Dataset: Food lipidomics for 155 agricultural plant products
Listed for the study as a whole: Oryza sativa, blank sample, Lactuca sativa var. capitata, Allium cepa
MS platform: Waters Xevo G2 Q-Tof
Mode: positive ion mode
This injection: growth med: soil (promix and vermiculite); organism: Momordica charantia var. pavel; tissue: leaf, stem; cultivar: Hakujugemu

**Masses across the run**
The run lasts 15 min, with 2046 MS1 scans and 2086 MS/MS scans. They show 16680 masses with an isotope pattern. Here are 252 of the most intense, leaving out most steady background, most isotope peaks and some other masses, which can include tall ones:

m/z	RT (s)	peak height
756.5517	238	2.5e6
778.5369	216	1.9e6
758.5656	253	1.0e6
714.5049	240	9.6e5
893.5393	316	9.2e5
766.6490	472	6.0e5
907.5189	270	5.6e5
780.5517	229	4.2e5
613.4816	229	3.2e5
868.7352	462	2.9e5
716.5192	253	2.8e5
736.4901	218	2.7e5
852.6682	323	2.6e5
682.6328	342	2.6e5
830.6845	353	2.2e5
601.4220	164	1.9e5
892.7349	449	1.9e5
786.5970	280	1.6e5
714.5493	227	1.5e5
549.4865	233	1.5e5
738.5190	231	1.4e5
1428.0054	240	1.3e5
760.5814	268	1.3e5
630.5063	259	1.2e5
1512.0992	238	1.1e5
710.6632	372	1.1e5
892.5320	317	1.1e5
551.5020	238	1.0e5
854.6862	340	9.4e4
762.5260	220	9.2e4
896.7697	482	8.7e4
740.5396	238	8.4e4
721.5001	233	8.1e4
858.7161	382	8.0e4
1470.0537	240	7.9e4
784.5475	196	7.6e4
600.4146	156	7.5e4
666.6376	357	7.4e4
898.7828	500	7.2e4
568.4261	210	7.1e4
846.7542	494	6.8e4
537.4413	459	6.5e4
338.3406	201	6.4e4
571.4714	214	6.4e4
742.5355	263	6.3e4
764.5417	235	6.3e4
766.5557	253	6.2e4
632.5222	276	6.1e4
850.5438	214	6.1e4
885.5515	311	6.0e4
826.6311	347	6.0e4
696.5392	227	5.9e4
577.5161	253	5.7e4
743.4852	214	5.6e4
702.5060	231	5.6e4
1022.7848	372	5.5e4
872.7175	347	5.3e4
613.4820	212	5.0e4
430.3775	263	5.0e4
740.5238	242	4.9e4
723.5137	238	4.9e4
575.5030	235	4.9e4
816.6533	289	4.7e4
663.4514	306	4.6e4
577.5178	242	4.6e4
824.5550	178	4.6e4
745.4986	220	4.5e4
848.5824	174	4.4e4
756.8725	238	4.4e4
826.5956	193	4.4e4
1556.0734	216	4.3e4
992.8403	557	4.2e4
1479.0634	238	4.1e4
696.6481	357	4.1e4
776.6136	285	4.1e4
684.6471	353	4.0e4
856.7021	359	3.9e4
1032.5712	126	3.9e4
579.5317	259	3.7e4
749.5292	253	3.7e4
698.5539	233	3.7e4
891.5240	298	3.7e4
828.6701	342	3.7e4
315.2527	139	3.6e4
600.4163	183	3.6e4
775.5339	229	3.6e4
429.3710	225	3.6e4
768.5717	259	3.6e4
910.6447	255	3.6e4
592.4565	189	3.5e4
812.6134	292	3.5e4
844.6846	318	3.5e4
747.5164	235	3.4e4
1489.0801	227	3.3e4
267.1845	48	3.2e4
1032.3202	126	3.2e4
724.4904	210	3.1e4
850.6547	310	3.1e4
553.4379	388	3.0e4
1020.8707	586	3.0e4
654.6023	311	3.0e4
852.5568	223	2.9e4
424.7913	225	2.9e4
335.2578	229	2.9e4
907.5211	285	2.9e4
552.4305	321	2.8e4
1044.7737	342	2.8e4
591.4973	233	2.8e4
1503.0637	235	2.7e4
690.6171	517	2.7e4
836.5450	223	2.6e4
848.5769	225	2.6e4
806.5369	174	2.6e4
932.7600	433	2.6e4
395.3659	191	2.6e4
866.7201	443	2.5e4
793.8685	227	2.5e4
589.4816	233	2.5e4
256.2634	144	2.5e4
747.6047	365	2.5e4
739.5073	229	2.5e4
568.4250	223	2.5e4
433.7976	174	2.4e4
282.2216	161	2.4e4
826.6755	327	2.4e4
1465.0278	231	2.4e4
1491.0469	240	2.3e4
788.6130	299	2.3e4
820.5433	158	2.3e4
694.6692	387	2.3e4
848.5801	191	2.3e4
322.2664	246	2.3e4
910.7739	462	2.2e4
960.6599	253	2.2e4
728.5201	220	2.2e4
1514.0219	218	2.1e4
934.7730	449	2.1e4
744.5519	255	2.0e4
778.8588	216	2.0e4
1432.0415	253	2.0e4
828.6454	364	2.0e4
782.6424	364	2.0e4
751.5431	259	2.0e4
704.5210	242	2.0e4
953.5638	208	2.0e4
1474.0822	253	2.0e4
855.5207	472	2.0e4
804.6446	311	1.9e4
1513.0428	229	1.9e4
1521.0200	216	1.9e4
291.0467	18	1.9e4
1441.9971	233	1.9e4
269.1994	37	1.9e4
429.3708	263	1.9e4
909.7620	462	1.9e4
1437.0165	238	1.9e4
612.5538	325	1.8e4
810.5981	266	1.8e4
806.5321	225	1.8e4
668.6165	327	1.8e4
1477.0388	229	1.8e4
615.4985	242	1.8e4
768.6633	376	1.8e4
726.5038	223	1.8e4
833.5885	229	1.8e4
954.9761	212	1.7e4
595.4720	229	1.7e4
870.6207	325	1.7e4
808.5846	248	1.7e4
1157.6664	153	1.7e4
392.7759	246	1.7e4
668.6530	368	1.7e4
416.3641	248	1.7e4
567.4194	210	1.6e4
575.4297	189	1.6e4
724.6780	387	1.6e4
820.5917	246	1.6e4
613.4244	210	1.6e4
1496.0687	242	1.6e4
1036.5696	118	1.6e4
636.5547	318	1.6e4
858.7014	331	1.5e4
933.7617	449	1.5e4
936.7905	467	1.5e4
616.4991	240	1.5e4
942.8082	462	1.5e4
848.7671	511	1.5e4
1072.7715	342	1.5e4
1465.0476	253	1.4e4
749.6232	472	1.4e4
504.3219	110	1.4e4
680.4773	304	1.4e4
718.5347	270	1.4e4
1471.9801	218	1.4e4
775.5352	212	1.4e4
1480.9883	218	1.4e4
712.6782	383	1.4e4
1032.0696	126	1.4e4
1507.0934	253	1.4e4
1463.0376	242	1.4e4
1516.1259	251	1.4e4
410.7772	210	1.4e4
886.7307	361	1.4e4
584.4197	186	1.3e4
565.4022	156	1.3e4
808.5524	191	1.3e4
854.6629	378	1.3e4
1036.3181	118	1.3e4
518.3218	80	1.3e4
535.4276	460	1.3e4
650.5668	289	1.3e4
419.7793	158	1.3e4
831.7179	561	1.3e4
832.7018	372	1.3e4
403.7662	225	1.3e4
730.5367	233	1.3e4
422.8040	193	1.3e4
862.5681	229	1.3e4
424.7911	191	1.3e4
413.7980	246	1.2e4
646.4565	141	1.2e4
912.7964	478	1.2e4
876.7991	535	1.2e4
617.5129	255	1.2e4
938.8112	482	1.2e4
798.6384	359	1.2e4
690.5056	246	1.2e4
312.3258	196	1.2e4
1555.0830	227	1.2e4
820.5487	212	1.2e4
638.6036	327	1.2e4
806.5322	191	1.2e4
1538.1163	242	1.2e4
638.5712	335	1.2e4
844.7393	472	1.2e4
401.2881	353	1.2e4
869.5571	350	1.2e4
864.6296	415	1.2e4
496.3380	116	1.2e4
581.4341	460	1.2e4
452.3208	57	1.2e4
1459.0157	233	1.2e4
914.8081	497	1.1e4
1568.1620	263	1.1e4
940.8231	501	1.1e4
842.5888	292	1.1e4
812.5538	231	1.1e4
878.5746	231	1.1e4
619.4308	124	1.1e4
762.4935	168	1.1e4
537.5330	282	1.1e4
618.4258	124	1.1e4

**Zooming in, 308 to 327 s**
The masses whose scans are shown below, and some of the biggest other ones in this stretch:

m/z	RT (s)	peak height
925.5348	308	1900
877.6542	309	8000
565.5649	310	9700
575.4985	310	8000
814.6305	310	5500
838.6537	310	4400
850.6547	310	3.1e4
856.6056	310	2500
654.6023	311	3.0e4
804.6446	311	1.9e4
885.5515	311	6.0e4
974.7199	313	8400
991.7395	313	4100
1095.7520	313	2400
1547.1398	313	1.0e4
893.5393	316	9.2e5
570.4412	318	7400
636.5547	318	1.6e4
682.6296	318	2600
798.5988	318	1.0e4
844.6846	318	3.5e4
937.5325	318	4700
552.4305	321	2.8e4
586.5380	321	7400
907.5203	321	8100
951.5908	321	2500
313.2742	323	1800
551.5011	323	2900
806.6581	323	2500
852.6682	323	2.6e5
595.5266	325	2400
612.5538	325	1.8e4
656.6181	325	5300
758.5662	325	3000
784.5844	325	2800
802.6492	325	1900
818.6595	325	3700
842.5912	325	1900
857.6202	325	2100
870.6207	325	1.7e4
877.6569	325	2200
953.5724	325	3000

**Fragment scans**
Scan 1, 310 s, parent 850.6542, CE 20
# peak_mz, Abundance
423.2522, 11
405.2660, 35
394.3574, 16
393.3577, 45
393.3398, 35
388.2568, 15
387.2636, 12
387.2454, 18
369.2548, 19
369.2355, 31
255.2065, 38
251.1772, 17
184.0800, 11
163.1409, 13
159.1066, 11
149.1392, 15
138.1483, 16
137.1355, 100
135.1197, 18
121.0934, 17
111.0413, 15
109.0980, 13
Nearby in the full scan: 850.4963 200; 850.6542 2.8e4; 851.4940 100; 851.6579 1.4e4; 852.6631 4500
Low-mass fragments fit 149.1392 C5H17N4O+.

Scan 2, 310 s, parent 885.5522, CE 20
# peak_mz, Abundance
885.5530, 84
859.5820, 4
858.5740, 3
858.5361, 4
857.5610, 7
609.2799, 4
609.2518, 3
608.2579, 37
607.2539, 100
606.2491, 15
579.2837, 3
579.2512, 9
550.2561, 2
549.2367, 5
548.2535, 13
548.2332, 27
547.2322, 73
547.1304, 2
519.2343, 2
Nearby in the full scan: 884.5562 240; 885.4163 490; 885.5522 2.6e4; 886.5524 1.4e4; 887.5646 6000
Ion C55H73N4O6+, likely [M+H]+ of C55H72N4O6; structure open.
Peak assignments:
- 547.2322 C33H31N4O4+
- 548.2535 C34H34N3O4+
- 579.2512 C35H35N2O6+
- 607.2539 C35H35N4O6+
- 857.5610 C54H73N4O5+ (CO lost)
- 885.5530 precursor

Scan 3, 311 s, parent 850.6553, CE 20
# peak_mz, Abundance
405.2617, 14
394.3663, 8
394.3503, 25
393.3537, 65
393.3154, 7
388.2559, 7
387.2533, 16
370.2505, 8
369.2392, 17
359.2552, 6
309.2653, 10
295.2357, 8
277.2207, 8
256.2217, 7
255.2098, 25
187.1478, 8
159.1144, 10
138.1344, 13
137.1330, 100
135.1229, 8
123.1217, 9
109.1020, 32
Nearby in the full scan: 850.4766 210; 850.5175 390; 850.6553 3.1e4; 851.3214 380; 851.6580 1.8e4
Low-mass fragments fit 137.1330 C10H17+, 109.1020 C8H13+.

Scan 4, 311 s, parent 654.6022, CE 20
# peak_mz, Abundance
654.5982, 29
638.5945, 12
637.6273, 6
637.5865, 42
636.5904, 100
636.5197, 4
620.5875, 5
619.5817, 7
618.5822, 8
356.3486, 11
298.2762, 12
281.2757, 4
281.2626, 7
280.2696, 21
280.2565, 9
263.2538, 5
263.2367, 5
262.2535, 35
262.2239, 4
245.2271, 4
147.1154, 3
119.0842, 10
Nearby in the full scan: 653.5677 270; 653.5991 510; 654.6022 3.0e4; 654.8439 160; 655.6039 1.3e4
Best ion formula, uncertain: C40H80NO5+. A better scan would help confirm this.
Peak assignments:
- 119.0842 C9H11+
- 245.2271 C18H29+
- 262.2535 C18H32N+
- 263.2367 C18H31O+
- 298.2762 C18H36NO2+
- 356.3486 C22H46NO2+
- 618.5822 C40H76NO3+ (2 H2O lost)
- 636.5904 C40H78NO4+ (H2O lost)
- 654.5982 precursor

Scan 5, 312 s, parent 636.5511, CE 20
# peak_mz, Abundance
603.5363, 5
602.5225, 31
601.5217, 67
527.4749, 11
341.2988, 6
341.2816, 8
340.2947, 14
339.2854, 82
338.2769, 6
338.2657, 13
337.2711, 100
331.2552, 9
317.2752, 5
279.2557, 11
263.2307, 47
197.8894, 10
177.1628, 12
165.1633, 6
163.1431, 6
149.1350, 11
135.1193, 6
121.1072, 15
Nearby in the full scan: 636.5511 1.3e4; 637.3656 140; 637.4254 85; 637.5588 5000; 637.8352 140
Ion C39H74NO5+, likely [M+NH4]+ of C39H70O5; structure open.
Peak assignments:
- 165.1633 C12H21+
- 177.1628 C13H21+
- 337.2711 C21H37O3+
- 338.2657 C20H36NO3+
- 341.2816 C24H37O+
- 601.5217 C39H69O4+ (H2O + NH3 lost)

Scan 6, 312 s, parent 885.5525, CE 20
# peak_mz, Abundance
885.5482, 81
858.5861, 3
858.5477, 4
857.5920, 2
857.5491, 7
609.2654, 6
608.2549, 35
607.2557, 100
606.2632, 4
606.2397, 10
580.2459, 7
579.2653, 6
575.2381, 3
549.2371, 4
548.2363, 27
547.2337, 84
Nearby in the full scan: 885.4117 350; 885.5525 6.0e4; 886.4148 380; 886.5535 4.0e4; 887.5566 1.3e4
Ion C55H73N4O6+, likely [M+H]+ of C55H72N4O6; structure open.
Peak assignments:
- 547.2337 C33H31N4O4+
- 579.2653 C34H35N4O5+
- 580.2459 C34H34N3O6+
- 606.2632 C36H36N3O6+
- 607.2557 C35H35N4O6+
- 609.2654 C35H37N4O6+
- 885.5482 precursor

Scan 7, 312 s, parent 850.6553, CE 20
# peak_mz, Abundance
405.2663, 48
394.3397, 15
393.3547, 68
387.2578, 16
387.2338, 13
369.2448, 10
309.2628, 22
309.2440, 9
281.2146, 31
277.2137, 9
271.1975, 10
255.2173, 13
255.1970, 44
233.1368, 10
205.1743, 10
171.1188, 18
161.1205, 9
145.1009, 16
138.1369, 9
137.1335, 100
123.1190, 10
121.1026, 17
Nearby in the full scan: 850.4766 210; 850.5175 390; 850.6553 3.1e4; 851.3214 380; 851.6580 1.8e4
Low-mass fragments fit 137.1335 C10H17+.

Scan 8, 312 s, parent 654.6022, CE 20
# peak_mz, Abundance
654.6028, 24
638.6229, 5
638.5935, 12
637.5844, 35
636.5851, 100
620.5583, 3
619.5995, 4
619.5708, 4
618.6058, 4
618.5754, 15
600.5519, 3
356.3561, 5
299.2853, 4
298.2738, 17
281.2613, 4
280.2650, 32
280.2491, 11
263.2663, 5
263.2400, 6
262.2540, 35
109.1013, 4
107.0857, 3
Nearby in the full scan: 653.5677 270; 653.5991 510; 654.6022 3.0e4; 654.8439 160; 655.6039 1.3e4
Ion formula C40H80NO5+; adduct and structure open. A better scan would help confirm this.

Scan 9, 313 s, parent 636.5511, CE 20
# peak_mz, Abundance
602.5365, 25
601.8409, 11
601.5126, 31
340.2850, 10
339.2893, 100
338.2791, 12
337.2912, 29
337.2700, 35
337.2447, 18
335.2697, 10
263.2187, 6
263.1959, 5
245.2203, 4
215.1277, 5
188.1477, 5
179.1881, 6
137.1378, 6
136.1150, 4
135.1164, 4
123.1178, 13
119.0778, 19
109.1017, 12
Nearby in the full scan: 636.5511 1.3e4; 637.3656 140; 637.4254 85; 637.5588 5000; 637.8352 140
Ion C39H74NO5+, likely [M+NH4]+ of C39H70O5; structure open.
Peak assignments:
- 109.1017 C8H13+
- 123.1178 C9H15+
- 135.1164 C10H15+
- 215.1277 C11H19O4+
- 335.2697 C25H35+
- 337.2700 C21H37O3+
- 337.2912 C25H37+
- 339.2893 C21H39O3+
- 340.2850 C20H38NO3+
- 601.5126 C39H69O4+ (H2O + NH3 lost)

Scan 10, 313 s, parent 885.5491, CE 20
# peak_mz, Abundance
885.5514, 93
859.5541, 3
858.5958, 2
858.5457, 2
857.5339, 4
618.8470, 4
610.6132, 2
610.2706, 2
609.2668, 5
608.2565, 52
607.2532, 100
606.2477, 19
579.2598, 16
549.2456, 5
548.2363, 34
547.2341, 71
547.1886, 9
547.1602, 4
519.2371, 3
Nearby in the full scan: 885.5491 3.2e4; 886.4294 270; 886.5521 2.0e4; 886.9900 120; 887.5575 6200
Ion C55H73N4O6+, likely [M+H]+ of C55H72N4O6; structure open.
Peak assignments:
- 547.1886 C33H27N2O6+
- 547.2341 C33H31N4O4+
- 549.2456 C33H33N4O4+
- 579.2598 C34H35N4O5+
- 607.2532 C35H35N4O6+
- 609.2668 C35H37N4O6+
- 885.5514 precursor

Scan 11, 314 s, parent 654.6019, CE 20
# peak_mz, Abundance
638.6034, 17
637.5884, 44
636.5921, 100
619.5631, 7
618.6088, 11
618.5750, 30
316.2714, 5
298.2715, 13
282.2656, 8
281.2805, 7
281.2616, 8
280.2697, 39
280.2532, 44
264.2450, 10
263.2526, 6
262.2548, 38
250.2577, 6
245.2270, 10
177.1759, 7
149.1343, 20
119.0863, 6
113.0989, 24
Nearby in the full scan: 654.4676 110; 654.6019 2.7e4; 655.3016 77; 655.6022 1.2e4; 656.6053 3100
A weak lead: Cer 40:1;O4, C40H79NO5, [M+H]+.
Peak assignments:
- 119.0863 C9H11+
- 149.1343 C11H17+
- 245.2270 C18H29+
- 262.2548 C18H32N+
- 298.2715 C18H36NO2+
- 618.5750 C40H76NO3+ (2 H2O lost)
- 619.5631 C40H75O4+ (H2O + NH3 lost)
- 636.5921 C40H78NO4+ (H2O lost)

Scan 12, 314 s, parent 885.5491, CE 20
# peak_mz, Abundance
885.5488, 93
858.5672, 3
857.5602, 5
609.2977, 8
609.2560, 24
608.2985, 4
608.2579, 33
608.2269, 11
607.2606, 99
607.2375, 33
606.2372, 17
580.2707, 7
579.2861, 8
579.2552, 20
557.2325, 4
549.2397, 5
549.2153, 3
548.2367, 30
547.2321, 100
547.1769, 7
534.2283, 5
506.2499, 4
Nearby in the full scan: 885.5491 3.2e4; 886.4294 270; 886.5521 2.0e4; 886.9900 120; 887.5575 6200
Ion C55H73N4O6+, likely [M+H]+ of C55H72N4O6; structure open.
Peak assignments:
- 534.2283 C34H32NO5+
- 547.2321 C33H31N4O4+
- 557.2325 C37H33O5+
- 580.2707 C36H38NO6+
- 607.2606 C35H35N4O6+
- 608.2985 C38H42NO6+
- 857.5602 C54H73N4O5+ (CO lost)
- 885.5488 precursor

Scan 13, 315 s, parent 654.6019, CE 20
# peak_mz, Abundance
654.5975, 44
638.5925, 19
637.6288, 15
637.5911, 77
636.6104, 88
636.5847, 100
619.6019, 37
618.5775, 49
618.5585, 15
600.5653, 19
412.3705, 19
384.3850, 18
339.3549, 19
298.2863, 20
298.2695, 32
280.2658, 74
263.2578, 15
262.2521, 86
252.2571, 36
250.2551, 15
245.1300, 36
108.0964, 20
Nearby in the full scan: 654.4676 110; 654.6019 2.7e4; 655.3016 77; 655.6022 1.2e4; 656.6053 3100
Best ion formula, uncertain: C40H80NO5+.

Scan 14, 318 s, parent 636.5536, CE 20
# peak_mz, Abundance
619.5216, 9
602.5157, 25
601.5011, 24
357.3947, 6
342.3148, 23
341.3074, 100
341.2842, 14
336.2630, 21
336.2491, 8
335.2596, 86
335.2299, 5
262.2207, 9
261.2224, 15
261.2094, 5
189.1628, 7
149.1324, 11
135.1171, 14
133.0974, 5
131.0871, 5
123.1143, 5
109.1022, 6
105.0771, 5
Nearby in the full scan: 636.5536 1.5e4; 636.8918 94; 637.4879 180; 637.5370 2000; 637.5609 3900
Ion formula C39H74NO5+; adduct and structure open. Class: Glycerolipids.
Peak assignments:
- 109.1022 C8H13+
- 131.0871 C10H11+
- 135.1171 C10H15+
- 149.1324 C11H17+
- 189.1628 C14H21+
- 261.2224 C18H29O+
- 335.2596 C21H35O3+
- 341.2842 C24H37O+
- 342.3148 C24H40N+
- 602.5157 C38H68NO4+

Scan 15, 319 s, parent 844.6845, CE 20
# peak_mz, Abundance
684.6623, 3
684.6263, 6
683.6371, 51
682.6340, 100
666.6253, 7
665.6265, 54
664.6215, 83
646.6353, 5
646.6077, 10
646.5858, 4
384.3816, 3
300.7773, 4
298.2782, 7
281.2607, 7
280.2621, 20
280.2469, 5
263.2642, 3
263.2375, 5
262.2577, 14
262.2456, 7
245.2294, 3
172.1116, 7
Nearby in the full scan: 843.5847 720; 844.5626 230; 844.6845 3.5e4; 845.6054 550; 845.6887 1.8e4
Ion C48H94NO10+, likely [M+H]+ of C48H93NO10; structure open.
Peak assignments:
- 172.1116 C12H14N+
- 263.2375 C18H31O+
- 280.2621 C18H34NO+
- 646.6077 C42H80NO3+
- 646.6353 C46H80N+
- 664.6215 C42H82NO4+
- 665.6265 C46H81O2+
- 682.6340 C42H84NO5+
- 683.6371 C46H83O3+
- 684.6263 C45H82NO3+

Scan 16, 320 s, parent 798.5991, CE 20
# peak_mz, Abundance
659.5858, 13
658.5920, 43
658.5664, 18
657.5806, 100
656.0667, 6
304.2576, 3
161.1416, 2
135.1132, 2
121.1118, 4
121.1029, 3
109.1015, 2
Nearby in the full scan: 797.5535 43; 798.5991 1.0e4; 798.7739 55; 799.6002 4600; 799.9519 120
Level 3: PE 40:3 | C45H84NO8P | [M+H]+. Only the total of carbons and double bonds is known.
Peak assignments:
- 657.5806 C43H77O4+

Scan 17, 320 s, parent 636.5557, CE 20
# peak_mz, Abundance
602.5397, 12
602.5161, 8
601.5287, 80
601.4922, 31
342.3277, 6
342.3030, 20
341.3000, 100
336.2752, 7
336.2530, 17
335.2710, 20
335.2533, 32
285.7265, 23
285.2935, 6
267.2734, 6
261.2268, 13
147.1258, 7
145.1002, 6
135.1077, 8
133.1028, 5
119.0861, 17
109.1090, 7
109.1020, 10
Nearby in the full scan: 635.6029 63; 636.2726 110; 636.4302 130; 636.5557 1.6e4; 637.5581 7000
Ion formula C39H74NO5+; adduct and structure open. Much of the strong signal is not assigned to this ion.

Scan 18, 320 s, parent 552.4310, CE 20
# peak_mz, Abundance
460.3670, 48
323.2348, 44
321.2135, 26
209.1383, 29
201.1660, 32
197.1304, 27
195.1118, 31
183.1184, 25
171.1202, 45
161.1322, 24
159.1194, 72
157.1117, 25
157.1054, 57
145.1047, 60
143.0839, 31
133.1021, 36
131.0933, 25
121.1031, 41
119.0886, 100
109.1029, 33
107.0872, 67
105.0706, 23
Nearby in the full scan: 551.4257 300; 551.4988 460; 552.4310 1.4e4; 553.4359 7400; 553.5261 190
Low-mass fragments fit 109.1029 C8H13+, 107.0872 C8H11+.

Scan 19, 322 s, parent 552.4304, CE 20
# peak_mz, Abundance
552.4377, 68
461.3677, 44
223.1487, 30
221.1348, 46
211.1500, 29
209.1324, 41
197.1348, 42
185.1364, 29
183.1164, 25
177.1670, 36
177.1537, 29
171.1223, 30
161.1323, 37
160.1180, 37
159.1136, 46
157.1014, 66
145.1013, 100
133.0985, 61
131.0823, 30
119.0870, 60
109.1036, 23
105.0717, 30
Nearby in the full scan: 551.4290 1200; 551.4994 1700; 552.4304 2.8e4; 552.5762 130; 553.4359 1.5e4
Losses from the precursor: C3H9NO2 to 461.3677.

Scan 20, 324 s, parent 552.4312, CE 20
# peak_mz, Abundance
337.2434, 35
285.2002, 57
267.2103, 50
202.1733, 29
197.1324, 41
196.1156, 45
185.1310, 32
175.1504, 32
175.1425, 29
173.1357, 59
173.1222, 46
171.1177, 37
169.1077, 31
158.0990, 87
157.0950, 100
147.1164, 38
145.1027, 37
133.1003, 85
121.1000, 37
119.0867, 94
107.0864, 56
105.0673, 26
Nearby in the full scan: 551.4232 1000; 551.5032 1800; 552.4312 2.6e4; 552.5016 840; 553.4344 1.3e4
Low-mass fragments fit 107.0864 C8H11+.

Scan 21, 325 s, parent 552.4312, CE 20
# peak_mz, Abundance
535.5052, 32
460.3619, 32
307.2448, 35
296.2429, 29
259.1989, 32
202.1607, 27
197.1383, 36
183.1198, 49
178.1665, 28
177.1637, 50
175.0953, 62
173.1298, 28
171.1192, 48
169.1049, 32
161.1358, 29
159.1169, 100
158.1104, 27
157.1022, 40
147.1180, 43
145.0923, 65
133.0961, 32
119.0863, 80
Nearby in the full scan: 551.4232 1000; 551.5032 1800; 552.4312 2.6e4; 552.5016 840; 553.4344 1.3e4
No annotation.

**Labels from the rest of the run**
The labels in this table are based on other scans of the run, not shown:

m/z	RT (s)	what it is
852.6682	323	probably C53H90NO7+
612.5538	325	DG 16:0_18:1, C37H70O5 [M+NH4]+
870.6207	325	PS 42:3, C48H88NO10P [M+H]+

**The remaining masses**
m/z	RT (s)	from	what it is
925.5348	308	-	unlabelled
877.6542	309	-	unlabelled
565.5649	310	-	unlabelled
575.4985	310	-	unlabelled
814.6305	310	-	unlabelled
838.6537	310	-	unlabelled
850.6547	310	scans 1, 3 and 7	unlabelled
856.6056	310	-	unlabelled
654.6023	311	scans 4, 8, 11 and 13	tentatively Cer 40:1;O4, C40H79NO5 [M+H]+
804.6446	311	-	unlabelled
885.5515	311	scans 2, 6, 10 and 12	probably C55H72N4O6 [M+H]+
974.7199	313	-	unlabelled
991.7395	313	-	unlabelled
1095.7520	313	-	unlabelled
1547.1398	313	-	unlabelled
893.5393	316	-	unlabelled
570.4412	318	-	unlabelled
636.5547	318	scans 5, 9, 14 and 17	probably C39H70O5 [M+NH4]+
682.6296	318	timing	probably an in-source fragment of the molecule that gives 844.6846 (C48H93NO10)
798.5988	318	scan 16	PE 40:3, C45H84NO8P [M+H]+
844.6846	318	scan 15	probably C48H93NO10 [M+H]+
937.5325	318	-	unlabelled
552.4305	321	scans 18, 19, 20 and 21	unlabelled
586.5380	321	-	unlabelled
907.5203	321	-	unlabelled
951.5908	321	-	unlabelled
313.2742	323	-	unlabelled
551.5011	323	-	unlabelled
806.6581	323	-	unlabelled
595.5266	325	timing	probably [M+H]+ of the molecule that gives 612.5538 (DG 16:0_18:1)
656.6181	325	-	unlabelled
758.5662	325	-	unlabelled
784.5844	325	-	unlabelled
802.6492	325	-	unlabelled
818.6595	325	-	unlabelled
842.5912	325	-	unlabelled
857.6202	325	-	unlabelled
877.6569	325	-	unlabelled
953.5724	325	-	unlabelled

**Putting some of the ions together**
- At 318 s, 2 masses probably come from one molecule, C48H93NO10: 844.6846 [M+H]+ and 682.6296 fragment.
- At 325 s, 2 masses probably come from one molecule, DG 16:0_18:1 (C37H70O5): 612.5538 [M+NH4]+ and 595.5266 [M+H]+.